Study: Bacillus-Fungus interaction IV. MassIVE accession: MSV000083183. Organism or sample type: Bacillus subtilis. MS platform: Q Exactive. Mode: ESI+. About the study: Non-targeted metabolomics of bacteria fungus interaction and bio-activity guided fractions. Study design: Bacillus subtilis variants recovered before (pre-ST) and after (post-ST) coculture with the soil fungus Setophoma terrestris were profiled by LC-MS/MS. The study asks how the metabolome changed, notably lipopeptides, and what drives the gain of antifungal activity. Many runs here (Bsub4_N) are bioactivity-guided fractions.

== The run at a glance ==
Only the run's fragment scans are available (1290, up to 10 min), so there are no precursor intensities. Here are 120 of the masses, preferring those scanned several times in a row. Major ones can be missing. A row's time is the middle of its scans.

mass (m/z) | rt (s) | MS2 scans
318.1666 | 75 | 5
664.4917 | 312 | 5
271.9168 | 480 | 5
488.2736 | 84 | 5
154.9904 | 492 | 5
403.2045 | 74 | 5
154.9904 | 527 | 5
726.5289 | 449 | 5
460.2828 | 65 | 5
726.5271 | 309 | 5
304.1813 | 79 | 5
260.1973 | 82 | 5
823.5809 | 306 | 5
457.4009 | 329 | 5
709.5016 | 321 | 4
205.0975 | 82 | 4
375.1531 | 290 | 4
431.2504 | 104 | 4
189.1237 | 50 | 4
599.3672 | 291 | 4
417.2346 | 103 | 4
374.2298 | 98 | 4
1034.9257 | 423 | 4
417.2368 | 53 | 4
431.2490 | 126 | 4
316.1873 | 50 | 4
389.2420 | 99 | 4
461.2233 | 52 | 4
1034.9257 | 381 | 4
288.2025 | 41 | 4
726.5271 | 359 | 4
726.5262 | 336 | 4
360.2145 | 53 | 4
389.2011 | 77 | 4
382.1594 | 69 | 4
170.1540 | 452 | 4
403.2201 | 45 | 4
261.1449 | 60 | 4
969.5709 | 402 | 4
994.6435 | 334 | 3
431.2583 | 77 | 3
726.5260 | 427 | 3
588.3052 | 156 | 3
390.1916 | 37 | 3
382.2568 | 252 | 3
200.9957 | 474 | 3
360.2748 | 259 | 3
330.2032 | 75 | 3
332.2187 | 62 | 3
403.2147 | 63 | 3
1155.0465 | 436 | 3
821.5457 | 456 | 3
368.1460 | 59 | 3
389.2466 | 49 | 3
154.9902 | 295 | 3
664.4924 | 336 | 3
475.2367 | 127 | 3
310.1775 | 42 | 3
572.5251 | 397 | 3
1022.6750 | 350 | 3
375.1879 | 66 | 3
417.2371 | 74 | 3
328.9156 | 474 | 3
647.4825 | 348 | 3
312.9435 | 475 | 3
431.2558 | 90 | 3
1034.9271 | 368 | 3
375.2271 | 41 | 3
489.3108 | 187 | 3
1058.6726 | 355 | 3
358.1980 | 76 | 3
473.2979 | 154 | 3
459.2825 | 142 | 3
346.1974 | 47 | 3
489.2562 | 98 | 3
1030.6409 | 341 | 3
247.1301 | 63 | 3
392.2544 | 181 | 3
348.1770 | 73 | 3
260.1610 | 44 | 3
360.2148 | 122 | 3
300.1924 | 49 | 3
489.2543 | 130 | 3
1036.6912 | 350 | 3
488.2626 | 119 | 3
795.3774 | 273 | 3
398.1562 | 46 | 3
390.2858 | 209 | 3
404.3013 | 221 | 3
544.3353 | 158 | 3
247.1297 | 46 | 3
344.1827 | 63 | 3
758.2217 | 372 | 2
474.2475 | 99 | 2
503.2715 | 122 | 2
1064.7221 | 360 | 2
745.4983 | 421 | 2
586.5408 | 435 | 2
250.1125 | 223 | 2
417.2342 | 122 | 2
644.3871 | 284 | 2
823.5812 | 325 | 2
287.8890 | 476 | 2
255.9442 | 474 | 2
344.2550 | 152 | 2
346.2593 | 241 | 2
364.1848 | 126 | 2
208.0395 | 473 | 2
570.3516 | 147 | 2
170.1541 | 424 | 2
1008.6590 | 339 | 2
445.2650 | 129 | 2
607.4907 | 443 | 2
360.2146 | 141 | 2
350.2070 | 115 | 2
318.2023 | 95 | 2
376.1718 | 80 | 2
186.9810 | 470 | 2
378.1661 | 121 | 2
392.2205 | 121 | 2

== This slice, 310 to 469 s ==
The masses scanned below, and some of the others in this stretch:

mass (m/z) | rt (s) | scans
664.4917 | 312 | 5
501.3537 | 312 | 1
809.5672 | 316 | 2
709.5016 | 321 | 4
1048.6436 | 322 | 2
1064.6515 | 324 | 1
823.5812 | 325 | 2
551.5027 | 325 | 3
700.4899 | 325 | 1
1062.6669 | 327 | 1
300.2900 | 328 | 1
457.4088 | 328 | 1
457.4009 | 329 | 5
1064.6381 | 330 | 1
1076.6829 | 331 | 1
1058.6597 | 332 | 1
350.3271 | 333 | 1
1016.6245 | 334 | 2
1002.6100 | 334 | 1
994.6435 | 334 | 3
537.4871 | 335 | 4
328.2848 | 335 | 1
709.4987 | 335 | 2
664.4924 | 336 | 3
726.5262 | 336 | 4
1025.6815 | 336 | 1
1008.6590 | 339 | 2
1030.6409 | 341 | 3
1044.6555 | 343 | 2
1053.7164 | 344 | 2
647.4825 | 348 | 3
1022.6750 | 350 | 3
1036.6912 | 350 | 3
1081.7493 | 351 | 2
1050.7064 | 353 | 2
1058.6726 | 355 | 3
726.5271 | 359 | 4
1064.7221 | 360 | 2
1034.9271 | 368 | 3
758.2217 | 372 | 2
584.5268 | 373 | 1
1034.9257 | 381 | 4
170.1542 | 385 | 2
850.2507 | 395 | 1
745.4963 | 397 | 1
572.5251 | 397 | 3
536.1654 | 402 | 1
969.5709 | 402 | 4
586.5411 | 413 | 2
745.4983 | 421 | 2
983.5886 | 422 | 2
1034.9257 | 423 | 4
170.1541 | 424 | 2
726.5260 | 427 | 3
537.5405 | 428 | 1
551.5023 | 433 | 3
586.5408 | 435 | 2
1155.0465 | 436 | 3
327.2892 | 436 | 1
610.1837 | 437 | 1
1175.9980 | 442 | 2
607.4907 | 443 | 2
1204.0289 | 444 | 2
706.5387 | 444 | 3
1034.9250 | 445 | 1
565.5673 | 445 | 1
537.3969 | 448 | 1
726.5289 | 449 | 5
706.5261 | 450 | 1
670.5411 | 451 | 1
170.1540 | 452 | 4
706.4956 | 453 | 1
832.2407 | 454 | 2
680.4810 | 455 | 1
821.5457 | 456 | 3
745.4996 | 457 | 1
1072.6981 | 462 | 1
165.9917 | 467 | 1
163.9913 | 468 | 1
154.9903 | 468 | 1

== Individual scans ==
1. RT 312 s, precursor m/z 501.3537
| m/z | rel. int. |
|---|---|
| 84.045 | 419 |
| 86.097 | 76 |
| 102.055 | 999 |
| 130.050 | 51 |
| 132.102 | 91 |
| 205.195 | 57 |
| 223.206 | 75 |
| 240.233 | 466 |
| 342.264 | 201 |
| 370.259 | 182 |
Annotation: C26H49N2O7+; most likely C26H48N2O7 as [M+H]+. No structure assigned. Estimated probability 1.00.
Peak formulas, by exact mass:
  m/z 84.045 C4H6NO+
  m/z 86.097 C5H12N+
  m/z 102.055 C4H8NO2+
  m/z 130.050 C5H8NO3+
  m/z 132.102 C6H14NO2+
  m/z 205.195 C15H25+
  m/z 223.206 C15H27O+
  m/z 240.233 C15H30NO+
  m/z 342.264 C19H36NO4+
  m/z 370.259 C20H36NO5+

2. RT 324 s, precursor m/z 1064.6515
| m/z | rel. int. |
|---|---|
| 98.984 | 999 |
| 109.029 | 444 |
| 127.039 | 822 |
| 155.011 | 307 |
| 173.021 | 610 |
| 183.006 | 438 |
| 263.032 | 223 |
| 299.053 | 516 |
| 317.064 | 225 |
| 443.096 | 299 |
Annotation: Tentative composition C50H99NO20P+. Another ion of the same compound would help confirm this. Estimated probability 0.64.
Peak formulas, by exact mass:
  m/z 98.984 H4O4P+
  m/z 109.029 C6H5O2+
  m/z 127.039 C6H7O3+
  m/z 155.011 C3H8O5P+
  m/z 173.021 C3H10O6P+
  m/z 183.006 C4H8O6P+
  m/z 263.032 C9H12O7P+
  m/z 299.053 C9H16O9P+
  m/z 317.064 C9H18O10P+

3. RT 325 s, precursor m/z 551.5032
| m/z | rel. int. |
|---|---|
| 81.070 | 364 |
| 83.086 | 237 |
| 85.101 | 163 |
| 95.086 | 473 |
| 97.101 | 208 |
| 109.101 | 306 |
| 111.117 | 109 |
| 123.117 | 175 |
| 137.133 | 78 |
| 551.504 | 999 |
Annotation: Tentative composition C35H67O4+. Estimated probability 0.70. Class: Glycerolipids.
Peak formulas, by exact mass:
  m/z 81.070 C6H9+
  m/z 83.086 C6H11+
  m/z 85.101 C6H13+
  m/z 95.086 C7H11+
  m/z 97.101 C7H13+
  m/z 109.101 C8H13+
  m/z 111.117 C8H15+
  m/z 123.117 C9H15+
  m/z 137.133 C10H17+
  m/z 551.504 C35H67O4+ (precursor)

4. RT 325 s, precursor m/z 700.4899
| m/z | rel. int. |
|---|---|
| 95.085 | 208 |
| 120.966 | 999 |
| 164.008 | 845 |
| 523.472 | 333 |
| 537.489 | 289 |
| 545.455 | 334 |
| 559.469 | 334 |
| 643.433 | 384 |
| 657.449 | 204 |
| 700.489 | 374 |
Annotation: The ion is C36H72NNaO8P+. Estimated probability 0.97. Class: Glycerophospholipids.
Peak formulas, by exact mass:
  m/z 95.085 C7H11+
  m/z 164.008 C2H8NNaO4P+
  m/z 537.489 C34H65O4+
  m/z 559.469 C34H64NaO4+
  m/z 643.433 C33H65NaO8P+ loss of C3H7N
  m/z 657.449 C34H67NaO8P+ loss of C2H5N
  m/z 700.489 C36H72NNaO8P+ (precursor)

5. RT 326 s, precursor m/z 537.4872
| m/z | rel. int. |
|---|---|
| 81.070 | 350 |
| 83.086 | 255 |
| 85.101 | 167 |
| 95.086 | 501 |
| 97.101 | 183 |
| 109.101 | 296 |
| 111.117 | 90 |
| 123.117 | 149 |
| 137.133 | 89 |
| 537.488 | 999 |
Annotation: Formula candidates: C34H65O4+, score 0.85. If C34H65O4+: fragments: 137.133 C10H17+, 123.117 C9H15+, 111.117 C8H15+, 109.101 C8H13+, 97.101 C7H13+, 95.086 C7H11+, 85.101 C6H13+, 83.086 C6H11+, 81.070 C6H9+. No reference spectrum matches.

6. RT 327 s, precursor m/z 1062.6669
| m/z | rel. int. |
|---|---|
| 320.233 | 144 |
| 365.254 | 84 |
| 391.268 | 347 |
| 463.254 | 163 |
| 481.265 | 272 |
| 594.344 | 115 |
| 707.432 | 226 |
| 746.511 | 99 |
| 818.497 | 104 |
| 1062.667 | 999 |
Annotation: [M+Na]+ of C52H93N7O14; a weak lead is CC(C)CCCCCCCCC(O)CC(=O)NC(CCC(=O)O)C(=O)NC(CC(C)C)C(=O)NC(CC(C)C)C(=O)NC(C(=O)NC(CC(=O)O)C(=O)NC(CC(C)C)C(=O)NC(CC(C)C)C(=O)O)C(C)C or something close to it. Estimated probability 0.51.

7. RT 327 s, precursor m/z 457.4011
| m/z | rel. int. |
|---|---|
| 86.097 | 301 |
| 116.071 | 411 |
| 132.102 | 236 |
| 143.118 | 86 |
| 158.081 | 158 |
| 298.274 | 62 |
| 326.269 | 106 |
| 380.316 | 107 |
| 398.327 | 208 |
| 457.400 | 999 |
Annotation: Mass differences fit C3H9N to 398.327. Formula candidates: C26H53N2O4+, score 0.61. Top candidate: [M+H]+ of C26H52N2O4. If C26H53N2O4+: assigned ions: 398.327 C23H44NO4+, 380.316 C23H42NO3+, 326.269 C19H36NO3+, 298.274 C18H36NO2+, 158.081 C7H12NO3+, 143.118 C7H15N2O+, 132.102 C6H14NO2+, 116.071 C5H10NO2+, 86.097 C5H12N+. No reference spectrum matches.

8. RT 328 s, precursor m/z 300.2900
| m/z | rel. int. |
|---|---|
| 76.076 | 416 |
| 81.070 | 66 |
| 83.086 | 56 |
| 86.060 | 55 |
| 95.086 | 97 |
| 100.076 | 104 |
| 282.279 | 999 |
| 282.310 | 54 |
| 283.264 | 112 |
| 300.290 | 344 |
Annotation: [M+H]+ of C18H37NO2; a weak lead is N-(2-hydroxypropyl)pentadecanamide, CCCCCCCCCCCCCCC(=O)NCC(C)O or something close to it. Estimated probability 0.63. Class: Fatty Acyls.
Peak formulas, by exact mass:
  m/z 76.076 C3H10NO+
  m/z 81.070 C6H9+
  m/z 83.086 C6H11+
  m/z 86.060 C4H8NO+
  m/z 95.086 C7H11+
  m/z 100.076 C5H10NO+
  m/z 282.279 C18H36NO+ loss of H2O
  m/z 283.264 C18H35O2+ loss of NH3
  m/z 300.290 C18H38NO2+ (precursor)

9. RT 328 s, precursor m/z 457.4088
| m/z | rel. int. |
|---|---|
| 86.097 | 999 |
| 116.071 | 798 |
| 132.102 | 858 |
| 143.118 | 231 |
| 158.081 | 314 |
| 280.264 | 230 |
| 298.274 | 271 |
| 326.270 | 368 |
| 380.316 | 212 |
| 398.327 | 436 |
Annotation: Low-mass fragments fit 158.081 C7H12NO3+, 143.118 C7H15N2O+, 132.102 C6H14NO2+, 116.071 C5H10NO2+, 86.097 C5H12N+. Often a marker: 86.097 (leucine or isoleucine immonium); isomers are possible. No confident formula. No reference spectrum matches.

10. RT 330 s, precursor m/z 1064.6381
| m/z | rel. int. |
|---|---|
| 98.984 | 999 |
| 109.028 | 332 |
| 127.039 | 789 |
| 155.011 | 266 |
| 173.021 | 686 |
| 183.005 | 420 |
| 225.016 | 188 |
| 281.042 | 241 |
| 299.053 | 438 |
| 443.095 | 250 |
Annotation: Low-mass fragments fit 127.039 C6H7O3+, 109.028 C6H5O2+. No confident formula. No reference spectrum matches.

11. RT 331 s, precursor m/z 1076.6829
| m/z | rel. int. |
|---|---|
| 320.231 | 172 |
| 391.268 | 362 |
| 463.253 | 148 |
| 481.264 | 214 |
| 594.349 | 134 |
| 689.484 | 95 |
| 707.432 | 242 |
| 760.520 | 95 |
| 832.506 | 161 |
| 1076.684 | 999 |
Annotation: C53H95N7NaO14+; most likely C53H95N7O14 as [M+Na]+. No structure assigned. Estimated probability 0.93. Class: Carboxylic acids and derivatives.
Candidates for C53H95N7O14 [M+Na]+, with the chance of each:
  CC(C)CCCCCCCCCC(O)CC(=O)NC(CCC(=O)O)C(=O)NC(CC(C)C)C(=O)NC(CC(C)C)C(=O)NC(C(=O)NC(CC(=O)O)C(=O)NC(CC(C)C)C(=O)NC(CC(C)C)C(=O)O)C(C)C (14%)
  CCC(C)CCCCCCCCC(O)CC(=O)NC(CCC(=O)O)C(=O)NC(CC(C)C)C(=O)NC(CC(C)C)C(=O)NC(C(=O)NC(CC(=O)O)C(=O)NC(CC(C)C)C(=O)NC(CC(C)C)C(=O)O)C(C)C (13%)
  Gageostatin B, CCC(C)CC(C)CCCCCC(O)CC(=O)NC(CCC(=O)O)C(=O)NC(CC(C)C)C(=O)NC(CC(C)C)C(=O)NC(C(=O)NC(CC(=O)O)C(=O)NC(CC(C)C)C(=O)NC(CC(C)C)C(=O)O)C(C)C (3%)
  not listed (70%)

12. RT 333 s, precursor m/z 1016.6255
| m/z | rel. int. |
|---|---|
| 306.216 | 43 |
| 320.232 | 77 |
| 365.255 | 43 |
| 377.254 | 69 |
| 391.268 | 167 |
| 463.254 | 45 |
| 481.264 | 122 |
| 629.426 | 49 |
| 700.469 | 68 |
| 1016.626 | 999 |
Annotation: C50H87N7NaO13+; most likely C50H87N7O13 as [M+Na]+. No structure assigned. Estimated probability 0.96.
Peak formulas, by exact mass:
  m/z 306.216 C15H29N3NaO2+
  m/z 320.232 C16H31N3NaO2+
  m/z 1016.626 C50H87N7NaO13+ (precursor)
Candidates for C50H87N7O13 [M+Na]+, with the chance of each:
  Lipopeptide NO, CC(C)CCCCCCC1CC(=O)NC(CCC(=O)O)C(=O)NC(CC(C)C)C(=O)NC(CC(C)C)C(=O)NC(C(C)C)C(=O)NC(CC(=O)O)C(=O)NC(CC(C)C)C(=O)NC(CC(C)C)C(=O)O1 (8%)
  CCCCCCCCCC1CC(=O)NC(CCC(=O)O)C(=O)NC(CC(C)C)C(=O)NC(CC(C)C)C(=O)NC(C(C)C)C(=O)NC(CC(=O)O)C(=O)NC(CC(C)C)C(=O)NC(CC(C)C)C(=O)O1 (6%)
  not listed (86%)

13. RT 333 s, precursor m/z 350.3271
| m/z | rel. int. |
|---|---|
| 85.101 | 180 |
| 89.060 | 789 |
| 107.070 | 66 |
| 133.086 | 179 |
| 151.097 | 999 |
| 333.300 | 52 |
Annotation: [M+NH4]+ of C19H40O4; a weak lead is 2-[2-(2-tridecoxyethoxy)ethoxy]ethanol, CCCCCCCCCCCCCOCCOCCOCCO or something close to it. Estimated probability 0.56. Class: Organooxygen compounds.
Peak formulas, by exact mass:
  m/z 85.101 C6H13+
  m/z 107.070 C4H11O3+
  m/z 151.097 C6H15O4+
  m/z 333.300 C19H41O4+ loss of NH3

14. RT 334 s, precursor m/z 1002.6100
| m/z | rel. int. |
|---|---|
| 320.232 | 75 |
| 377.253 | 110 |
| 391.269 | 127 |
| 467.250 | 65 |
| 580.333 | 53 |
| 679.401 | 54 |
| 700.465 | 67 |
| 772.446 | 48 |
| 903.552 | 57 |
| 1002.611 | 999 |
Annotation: Tentative composition C49H85N7NaO13+. Estimated probability 0.53.
Peak formulas, by exact mass:
  m/z 320.232 C16H31N3NaO2+
  m/z 903.552 C45H78N5NaO12+•
  m/z 1002.611 C49H85N7NaO13+ (precursor)

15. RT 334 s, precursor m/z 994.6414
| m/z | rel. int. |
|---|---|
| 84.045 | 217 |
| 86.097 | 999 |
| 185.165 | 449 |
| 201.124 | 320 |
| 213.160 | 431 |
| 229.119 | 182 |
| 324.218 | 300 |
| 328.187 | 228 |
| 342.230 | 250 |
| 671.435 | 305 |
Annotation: Appears at about the same time as scan 12, and the two masses fit one molecule, C50H87N7O13, as [M+Na]+ there and [M+H]+ here. [M+H]+ of C50H87N7O13; a weak lead is CC(C)CCCCCCCC1CC(=O)NC(CCC(=O)O)C(=O)NC(CC(C)C)C(=O)NC(CC(C)C)C(=O)NC(C(C)C)C(=O)NC(CC(=O)O)C(=O)NC(CC(C)C)C(=O)NC(C(C)C)C(=O)O1 or something close to it. Estimated probability 0.52.
Peak formulas, by exact mass:
  m/z 84.045 C4H6NO+
  m/z 86.097 C5H12N+
  m/z 185.165 C10H21N2O+
  m/z 201.124 C9H17N2O3+
  m/z 213.160 C11H21N2O2+
  m/z 229.119 C10H17N2O4+
  m/z 328.187 C15H26N3O5+
  m/z 342.230 C19H28N5O+
Candidates for C50H87N7O13 [M+H]+, with the chance of each:
  CC(C)CCCCCCCC1CC(=O)NC(CCC(=O)O)C(=O)NC(CC(C)C)C(=O)NC(CC(C)C)C(=O)NC(C(C)C)C(=O)NC(CC(=O)O)C(=O)NC(CC(C)C)C(=O)NC(C(C)C)C(=O)O1 (22%)
  CCC(C)CCCCCCC1CC(=O)NC(CCC(=O)O)C(=O)NC(CC(C)C)C(=O)NC(CC(C)C)C(=O)NC(C(C)C)C(=O)NC(CC(=O)O)C(=O)NC(CC(C)C)C(=O)NC(C(C)C)C(=O)O1 (4%)
  CC(C)CCCCCCCC1CC(=O)NC(CCC(=O)O)C(=O)NC(C(C)C)C(=O)NC(CC(C)C)C(=O)NC(C(C)C)C(=O)NC(CC(=O)O)C(=O)NC(CC(C)C)C(=O)NC(CC(C)C)C(=O)O1 (in silico) (3%)
  not listed (71%)

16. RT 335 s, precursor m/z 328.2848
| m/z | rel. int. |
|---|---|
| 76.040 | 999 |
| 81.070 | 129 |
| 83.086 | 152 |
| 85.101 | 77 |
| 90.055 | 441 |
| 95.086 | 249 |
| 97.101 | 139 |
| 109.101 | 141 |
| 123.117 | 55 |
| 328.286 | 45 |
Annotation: C19H38NO3+; most likely C19H37NO3 as [M+H]+. No structure assigned. Estimated probability 0.96. Class: Carboxylic acids and derivatives.
Peak formulas, by exact mass:
  m/z 76.040 C2H6NO2+
  m/z 81.070 C6H9+
  m/z 83.086 C6H11+
  m/z 85.101 C6H13+
  m/z 90.055 C3H8NO2+
  m/z 95.086 C7H11+
  m/z 97.101 C7H13+
  m/z 109.101 C8H13+
  m/z 123.117 C9H15+
  m/z 328.286 C19H38NO3+ (precursor)

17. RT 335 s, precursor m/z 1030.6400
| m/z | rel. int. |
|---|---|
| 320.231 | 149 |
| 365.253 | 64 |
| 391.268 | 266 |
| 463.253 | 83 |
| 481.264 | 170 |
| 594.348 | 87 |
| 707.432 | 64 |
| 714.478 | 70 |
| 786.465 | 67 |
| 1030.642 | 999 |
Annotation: C51H89N7NaO13+; most likely C51H89N7O13 as [M+Na]+. No structure assigned. Estimated probability 0.99.
Peak formulas, by exact mass:
  m/z 320.231 C16H31N3NaO2+
  m/z 1030.642 C51H89N7NaO13+ (precursor)
Candidates for C51H89N7O13 [M+Na]+, with the chance of each:
  Surfactin A, CC(C)CCCCCCCC1CC(=O)NC(CCC(=O)O)C(=O)NC(CC(C)C)C(=O)NC(CC(C)C)C(=O)NC(C(C)C)C(=O)NC(CC(=O)O)C(=O)NC(CC(C)C)C(=O)NC(CC(C)C)C(=O)O1 (17%)
  CCC(C)C1NC(=O)C(CC(C)C)NC(=O)C(CC(=O)O)NC(=O)C(C(C)C)NC(=O)C(CC(C)C)NC(=O)C(CC(C)C)NC(=O)C(CCC(=O)O)NC(=O)CC(CCCCCCCC(C)C)OC1=O (8%)
  CCC(C)CCCCCCC1CC(=O)NC(CCC(=O)O)C(=O)NC(CC(C)C)C(=O)NC(CC(C)C)C(=O)NC(C(C)C)C(=O)NC(CC(=O)O)C(=O)NC(CC(C)C)C(=O)NC(CC(C)C)C(=O)O1 (8%)
  CCC(C)CCCCCCC1CC(=O)NC(CCC(=O)O)C(=O)NC(CC(C)C)C(=O)NC(CC(C)C)C(=O)NC(C(C)C)C(=O)NC(CC(=O)O)C(=O)NC(CC(C)C)C(=O)NC(C(C)CC)C(=O)O1 (6%)
  Gageostatin C, CCC(C)CC(C)CCCC=CC(=O)NC(CCC(=O)O)C(=O)NC(CC(C)C)C(=O)NC(CC(C)C)C(=O)NC(C(=O)NC(CC(=O)O)C(=O)NC(CC(C)C)C(=O)NC(CC(C)C)C(=O)O)C(C)C (3%)
  not listed (58%)

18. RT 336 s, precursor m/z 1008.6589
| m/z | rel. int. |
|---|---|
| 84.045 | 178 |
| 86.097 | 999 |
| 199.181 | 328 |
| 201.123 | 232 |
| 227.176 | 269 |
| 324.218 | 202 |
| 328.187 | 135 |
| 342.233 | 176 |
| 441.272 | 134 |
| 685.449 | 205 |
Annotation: Appears at about the same time as scan 17, and the two masses fit one molecule, C51H89N7O13, as [M+Na]+ there and [M+H]+ here. The ion is then C51H90N7O13+.
Peak formulas, by exact mass:
  m/z 84.045 C4H6NO+
  m/z 86.097 C5H12N+
  m/z 199.181 C11H23N2O+
  m/z 201.123 C9H17N2O3+
  m/z 227.176 C12H23N2O2+
  m/z 342.233 C26H30+•

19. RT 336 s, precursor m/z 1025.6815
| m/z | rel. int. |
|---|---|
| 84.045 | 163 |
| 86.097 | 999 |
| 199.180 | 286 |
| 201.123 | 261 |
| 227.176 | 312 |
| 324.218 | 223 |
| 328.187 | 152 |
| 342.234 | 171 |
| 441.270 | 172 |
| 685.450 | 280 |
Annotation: Elutes with scan 17, and together they fit one molecule, C51H89N7O13, as [M+Na]+ there and [M+NH4]+ here. So this ion is probably C51H93N8O13+.
Peak formulas, by exact mass:
  m/z 84.045 C4H6NO+
  m/z 86.097 C5H12N+
  m/z 199.180 C11H23N2O+
  m/z 201.123 C9H17N2O3+
  m/z 227.176 C12H23N2O2+
Candidates for C51H89N7O13 [M+NH4]+, with the chance of each:
  Surfactin A, CC(C)CCCCCCCC1CC(=O)NC(CCC(=O)O)C(=O)NC(CC(C)C)C(=O)NC(CC(C)C)C(=O)NC(C(C)C)C(=O)NC(CC(=O)O)C(=O)NC(CC(C)C)C(=O)NC(CC(C)C)C(=O)O1 (24%)
  CCC(C)CCCCCCC1CC(=O)NC(CCC(=O)O)C(=O)NC(CC(C)C)C(=O)NC(CC(C)C)C(=O)NC(C(C)C)C(=O)NC(CC(=O)O)C(=O)NC(CC(C)C)C(=O)NC(C(C)CC)C(=O)O1 (12%)
  CCC(C)C1NC(=O)C(CC(C)C)NC(=O)C(CC(=O)O)NC(=O)C(C(C)C)NC(=O)C(CC(C)C)NC(=O)C(CC(C)C)NC(=O)C(CCC(=O)O)NC(=O)CC(CCCCCCCC(C)C)OC1=O (9%)
  CCC(C)CCCCCCC1CC(=O)NC(CCC(=O)O)C(=O)NC(CC(C)C)C(=O)NC(CC(C)C)C(=O)NC(C(C)C)C(=O)NC(CC(=O)O)C(=O)NC(CC(C)C)C(=O)NC(CC(C)C)C(=O)O1 (3%)
  not listed (52%)

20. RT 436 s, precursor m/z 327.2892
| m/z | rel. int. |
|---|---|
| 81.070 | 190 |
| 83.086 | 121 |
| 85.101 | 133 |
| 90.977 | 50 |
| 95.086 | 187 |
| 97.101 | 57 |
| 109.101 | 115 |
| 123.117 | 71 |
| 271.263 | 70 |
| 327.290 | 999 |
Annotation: The ion is C20H39O3+. Estimated probability 1.00.
Peak formulas, by exact mass:
  m/z 81.070 C6H9+
  m/z 83.086 C6H11+
  m/z 85.101 C6H13+
  m/z 95.086 C7H11+
  m/z 97.101 C7H13+
  m/z 109.101 C8H13+
  m/z 123.117 C9H15+
  m/z 271.263 C17H35O2+ loss of C3H4O
  m/z 327.290 C20H39O3+ (precursor)

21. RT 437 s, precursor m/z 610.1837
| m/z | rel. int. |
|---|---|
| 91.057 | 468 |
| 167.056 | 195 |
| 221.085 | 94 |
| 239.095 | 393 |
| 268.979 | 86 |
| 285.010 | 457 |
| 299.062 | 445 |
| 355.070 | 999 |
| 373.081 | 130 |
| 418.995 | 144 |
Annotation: Likely siloxane background ion. Estimated probability 0.95.

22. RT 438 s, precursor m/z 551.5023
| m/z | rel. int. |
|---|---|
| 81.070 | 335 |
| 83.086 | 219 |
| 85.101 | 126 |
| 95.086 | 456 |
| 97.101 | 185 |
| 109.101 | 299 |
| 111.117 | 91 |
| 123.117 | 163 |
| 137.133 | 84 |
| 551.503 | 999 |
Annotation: Tentative composition C35H67O4+. Estimated probability 0.70.
Peak formulas, by exact mass:
  m/z 81.070 C6H9+
  m/z 83.086 C6H11+
  m/z 85.101 C6H13+
  m/z 95.086 C7H11+
  m/z 97.101 C7H13+
  m/z 109.101 C8H13+
  m/z 111.117 C8H15+
  m/z 123.117 C9H15+
  m/z 137.133 C10H17+
  m/z 551.503 C35H67O4+ (precursor)

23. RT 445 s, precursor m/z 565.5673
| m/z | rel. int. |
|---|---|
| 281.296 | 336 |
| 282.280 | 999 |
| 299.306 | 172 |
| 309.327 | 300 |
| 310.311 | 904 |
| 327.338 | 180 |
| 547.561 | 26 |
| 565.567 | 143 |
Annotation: [M+H]+ of C36H72N2O2; a weak lead is N-[2-(hexadecanoylamino)ethyl]octadecanamide, CCCCCCCCCCCCCCCCCC(=O)NCCNC(=O)CCCCCCCCCCCCCCC or something close to it. Estimated probability 0.64. Class: Fatty Acyls.
Peak formulas, by exact mass:
  m/z 281.296 C18H37N2+
  m/z 282.280 C18H36NO+
  m/z 299.306 C18H39N2O+
  m/z 309.327 C20H41N2+
  m/z 310.311 C20H40NO+
  m/z 327.338 C20H43N2O+
  m/z 565.567 C36H73N2O2+ (precursor)

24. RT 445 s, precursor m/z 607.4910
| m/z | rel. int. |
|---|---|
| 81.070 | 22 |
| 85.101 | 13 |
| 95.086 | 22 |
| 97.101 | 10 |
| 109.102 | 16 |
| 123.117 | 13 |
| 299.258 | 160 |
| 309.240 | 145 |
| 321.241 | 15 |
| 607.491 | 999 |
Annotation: C35H68NaO6+; most likely C35H68O6 as [M+Na]+. No structure assigned. Estimated probability 0.85.
Peak formulas, by exact mass:
  m/z 81.070 C6H9+
  m/z 85.101 C6H13+
  m/z 95.086 C7H11+
  m/z 97.101 C7H13+
  m/z 109.102 C8H13+
  m/z 123.117 C9H15+
  m/z 299.258 C18H35O3+
  m/z 309.240 C17H34NaO3+
  m/z 321.241 C18H34NaO3+
  m/z 607.491 C35H68NaO6+ (precursor)

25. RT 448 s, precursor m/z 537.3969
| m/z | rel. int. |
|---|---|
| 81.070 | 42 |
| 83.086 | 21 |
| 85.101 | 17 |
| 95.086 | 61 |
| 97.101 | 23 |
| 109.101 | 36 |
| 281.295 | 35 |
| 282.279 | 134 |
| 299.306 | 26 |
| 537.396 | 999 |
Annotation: Low-mass fragments fit 109.101 C8H13+, 97.101 C7H13+, 95.086 C7H11+, 85.101 C6H13+, 83.086 C6H11+, 81.070 C6H9+. No confident formula. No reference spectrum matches.

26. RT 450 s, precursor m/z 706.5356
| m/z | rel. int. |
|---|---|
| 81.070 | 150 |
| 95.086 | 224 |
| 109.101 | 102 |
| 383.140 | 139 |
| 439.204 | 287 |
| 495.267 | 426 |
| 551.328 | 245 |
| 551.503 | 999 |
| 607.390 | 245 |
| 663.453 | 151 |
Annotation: Tentative composition C38H77NO8P+.

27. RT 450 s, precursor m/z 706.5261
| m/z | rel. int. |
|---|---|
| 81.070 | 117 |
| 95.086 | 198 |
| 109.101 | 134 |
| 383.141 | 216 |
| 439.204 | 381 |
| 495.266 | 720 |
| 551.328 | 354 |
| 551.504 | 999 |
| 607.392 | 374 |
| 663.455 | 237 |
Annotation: Low-mass fragments fit 109.101 C8H13+, 95.086 C7H11+, 81.070 C6H9+. No confident formula. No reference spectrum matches.

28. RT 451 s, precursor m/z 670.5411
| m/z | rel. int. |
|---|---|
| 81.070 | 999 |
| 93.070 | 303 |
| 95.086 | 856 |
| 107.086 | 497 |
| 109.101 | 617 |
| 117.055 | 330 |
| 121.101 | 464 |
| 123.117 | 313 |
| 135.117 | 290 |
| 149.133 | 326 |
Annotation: Likely CC(=O)OCC(COCC=C(C)CCC=C(C)CCC=C(C)CCC=C(C)CCC=C(C)CCC=C(C)CCC=C(C)C)OC(C)=O (C42H68O5, [M+NH4]+). Estimated probability 0.76. Class: Prenol lipids.
Peak formulas, by exact mass:
  m/z 81.070 C6H9+
  m/z 93.070 C7H9+
  m/z 95.086 C7H11+
  m/z 107.086 C8H11+
  m/z 109.101 C8H13+
  m/z 117.055 C5H9O3+
  m/z 121.101 C9H13+
  m/z 123.117 C9H15+
  m/z 135.117 C10H15+
  m/z 149.133 C11H17+
Candidates for C42H68O5 [M+NH4]+, with the chance of each:
  CC(=O)OCC(COCC=C(C)CCC=C(C)CCC=C(C)CCC=C(C)CCC=C(C)CCC=C(C)CCC=C(C)C)OC(C)=O (76%)
  not listed (24%)

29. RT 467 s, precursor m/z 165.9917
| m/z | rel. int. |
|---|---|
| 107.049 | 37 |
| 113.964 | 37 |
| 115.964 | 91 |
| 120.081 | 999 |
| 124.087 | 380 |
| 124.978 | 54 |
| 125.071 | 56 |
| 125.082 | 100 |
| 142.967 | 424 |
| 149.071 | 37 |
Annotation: No confident formula. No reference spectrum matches.

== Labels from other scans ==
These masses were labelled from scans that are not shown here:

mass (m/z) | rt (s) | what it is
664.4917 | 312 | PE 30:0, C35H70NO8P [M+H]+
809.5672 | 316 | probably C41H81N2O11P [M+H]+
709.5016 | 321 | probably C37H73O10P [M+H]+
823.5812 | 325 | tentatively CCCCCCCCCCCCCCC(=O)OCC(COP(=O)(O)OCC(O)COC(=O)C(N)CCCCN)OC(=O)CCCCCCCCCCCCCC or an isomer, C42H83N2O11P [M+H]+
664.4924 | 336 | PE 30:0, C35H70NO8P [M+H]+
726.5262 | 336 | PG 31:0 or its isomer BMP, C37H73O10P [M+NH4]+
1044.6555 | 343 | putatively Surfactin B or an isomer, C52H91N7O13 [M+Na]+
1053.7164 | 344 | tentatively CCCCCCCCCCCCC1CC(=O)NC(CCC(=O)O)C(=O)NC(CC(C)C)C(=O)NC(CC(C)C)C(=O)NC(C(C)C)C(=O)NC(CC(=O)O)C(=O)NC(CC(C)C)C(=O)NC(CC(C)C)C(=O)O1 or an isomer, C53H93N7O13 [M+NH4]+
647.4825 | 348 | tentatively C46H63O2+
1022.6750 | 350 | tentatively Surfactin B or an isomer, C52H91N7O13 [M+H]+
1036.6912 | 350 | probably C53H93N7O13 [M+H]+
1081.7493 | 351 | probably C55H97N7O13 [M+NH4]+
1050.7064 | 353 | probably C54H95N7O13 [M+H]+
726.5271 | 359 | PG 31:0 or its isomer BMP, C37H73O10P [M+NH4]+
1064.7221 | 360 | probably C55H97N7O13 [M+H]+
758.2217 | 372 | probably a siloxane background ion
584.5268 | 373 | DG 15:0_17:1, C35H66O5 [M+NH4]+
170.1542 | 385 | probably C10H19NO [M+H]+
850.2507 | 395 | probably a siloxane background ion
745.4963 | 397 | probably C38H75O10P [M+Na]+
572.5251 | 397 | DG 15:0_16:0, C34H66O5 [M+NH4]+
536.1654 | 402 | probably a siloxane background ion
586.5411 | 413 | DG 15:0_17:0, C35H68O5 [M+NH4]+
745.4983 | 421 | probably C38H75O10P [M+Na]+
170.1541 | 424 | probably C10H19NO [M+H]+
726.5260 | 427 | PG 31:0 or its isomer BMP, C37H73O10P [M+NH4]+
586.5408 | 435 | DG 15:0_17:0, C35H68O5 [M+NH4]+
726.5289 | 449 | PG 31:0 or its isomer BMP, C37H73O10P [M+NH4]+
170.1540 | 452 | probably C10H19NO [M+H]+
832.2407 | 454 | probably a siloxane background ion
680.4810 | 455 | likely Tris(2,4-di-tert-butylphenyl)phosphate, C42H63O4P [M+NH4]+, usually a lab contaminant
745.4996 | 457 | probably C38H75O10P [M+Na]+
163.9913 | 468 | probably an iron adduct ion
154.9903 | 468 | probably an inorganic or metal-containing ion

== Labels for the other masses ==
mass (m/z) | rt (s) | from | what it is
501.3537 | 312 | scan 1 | probably C26H48N2O7 [M+H]+
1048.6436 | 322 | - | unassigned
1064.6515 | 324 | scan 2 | tentatively C50H99NO20P+
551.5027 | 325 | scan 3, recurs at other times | tentatively C35H67O4+ (perhaps background, or a peak's tail)
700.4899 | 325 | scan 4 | C36H72NNaO8P+
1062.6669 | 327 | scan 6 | tentatively CC(C)CCCCCCCCC(O)CC(=O)NC(CCC(=O)O)C(=O)NC(CC(C)C)C(=O)NC(CC(C)C)C(=O)NC(C(=O)NC(CC(=O)O)C(=O)NC(CC(C)C)C(=O)NC(CC(C)C)C(=O)O)C(C)C or an isomer, C52H93N7O14 [M+Na]+
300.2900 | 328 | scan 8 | tentatively N-(2-hydroxypropyl)pentadecanamide or an isomer, C18H37NO2 [M+H]+
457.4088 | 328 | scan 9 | unassigned
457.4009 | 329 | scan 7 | unassigned
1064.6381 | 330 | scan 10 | unassigned
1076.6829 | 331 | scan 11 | probably C53H95N7O14 [M+Na]+
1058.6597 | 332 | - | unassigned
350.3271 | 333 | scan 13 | tentatively 2-[2-(2-tridecoxyethoxy)ethoxy]ethanol or an isomer, C19H40O4 [M+NH4]+, usually a lab contaminant
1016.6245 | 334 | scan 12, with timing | probably [M+Na]+ of the molecule that gives 994.6435 (C50H87N7O13)
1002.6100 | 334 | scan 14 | tentatively C49H85N7NaO13+
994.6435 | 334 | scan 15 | tentatively CC(C)CCCCCCCC1CC(=O)NC(CCC(=O)O)C(=O)NC(CC(C)C)C(=O)NC(CC(C)C)C(=O)NC(C(C)C)C(=O)NC(CC(=O)O)C(=O)NC(CC(C)C)C(=O)NC(C(C)C)C(=O)O1 or an isomer, C50H87N7O13 [M+H]+
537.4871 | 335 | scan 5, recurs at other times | unassigned (perhaps background, or a peak's tail)
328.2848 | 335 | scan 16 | probably C19H37NO3 [M+H]+
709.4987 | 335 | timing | probably [M+H]+ of the molecule that gives 726.5262 (PG 31:0 or its isomer BMP)
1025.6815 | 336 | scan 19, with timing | probably [M+NH4]+ of the molecule that gives 1008.6590 (C51H89N7O13)
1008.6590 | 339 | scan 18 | probably C51H89N7O13 [M+H]+
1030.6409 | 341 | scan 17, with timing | probably [M+Na]+ of the molecule that gives 1008.6590 (C51H89N7O13)
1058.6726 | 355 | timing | probably [M+Na]+ of the molecule that gives 1036.6912 (C53H93N7O13)
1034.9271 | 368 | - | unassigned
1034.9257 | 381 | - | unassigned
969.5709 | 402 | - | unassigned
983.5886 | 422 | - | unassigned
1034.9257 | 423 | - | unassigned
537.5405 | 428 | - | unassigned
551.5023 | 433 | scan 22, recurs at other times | tentatively C35H67O4+ (perhaps background, or a peak's tail)
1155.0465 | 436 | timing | probably [2M+NH4]+ of the molecule that gives 586.5408 (DG 15:0_17:0)
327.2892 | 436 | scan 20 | C20H39O3+
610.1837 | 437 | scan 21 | probably a siloxane background ion
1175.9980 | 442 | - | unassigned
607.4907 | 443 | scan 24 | probably C35H68O6 [M+Na]+
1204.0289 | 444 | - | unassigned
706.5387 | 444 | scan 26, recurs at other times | tentatively C38H77NO8P+ (perhaps background, or a peak's tail)
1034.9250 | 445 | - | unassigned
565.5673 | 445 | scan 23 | tentatively N-[2-(hexadecanoylamino)ethyl]octadecanamide or an isomer, C36H72N2O2 [M+H]+, usually a lab contaminant
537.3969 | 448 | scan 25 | unassigned
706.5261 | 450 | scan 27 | unassigned
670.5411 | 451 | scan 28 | likely CC(=O)OCC(COCC=C(C)CCC=C(C)CCC=C(C)CCC=C(C)CCC=C(C)CCC=C(C)CCC=C(C)C)OC(C)=O, C42H68O5 [M+NH4]+
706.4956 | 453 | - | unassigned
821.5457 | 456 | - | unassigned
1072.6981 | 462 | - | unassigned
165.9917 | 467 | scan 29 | unassigned

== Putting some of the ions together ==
- At 334 s, 2 masses probably come from one molecule, tentatively CC(C)CCCCCCCC1CC(=O)NC(CCC(=O)O)C(=O)NC(CC(C)C)C(=O)NC(CC(C)C)C(=O)NC(C(C)C)C(=O)NC(CC(=O)O)C(=O)NC(CC(C)C)C(=O)NC(C(C)C)C(=O)O1 or an isomer (C50H87N7O13): 994.6435 [M+H]+ and 1016.6245 [M+Na]+.
- At 336 s, 2 masses probably come from one molecule, PG 31:0 or its isomer BMP (C37H73O10P): 726.5262 [M+NH4]+ and 709.4987 [M+H]+.
- At 339 s, 3 masses probably come from one molecule, C51H89N7O13: 1008.6590 [M+H]+, 1030.6409 [M+Na]+ and 1025.6815 [M+NH4]+.
- At 350 s, 2 masses probably come from one molecule, C53H93N7O13: 1036.6912 [M+H]+ and 1058.6726 [M+Na]+.
- At 435 s, 2 masses probably come from one molecule, DG 15:0_17:0 (C35H68O5): 586.5408 [M+NH4]+ and 1155.0465 [2M+NH4]+.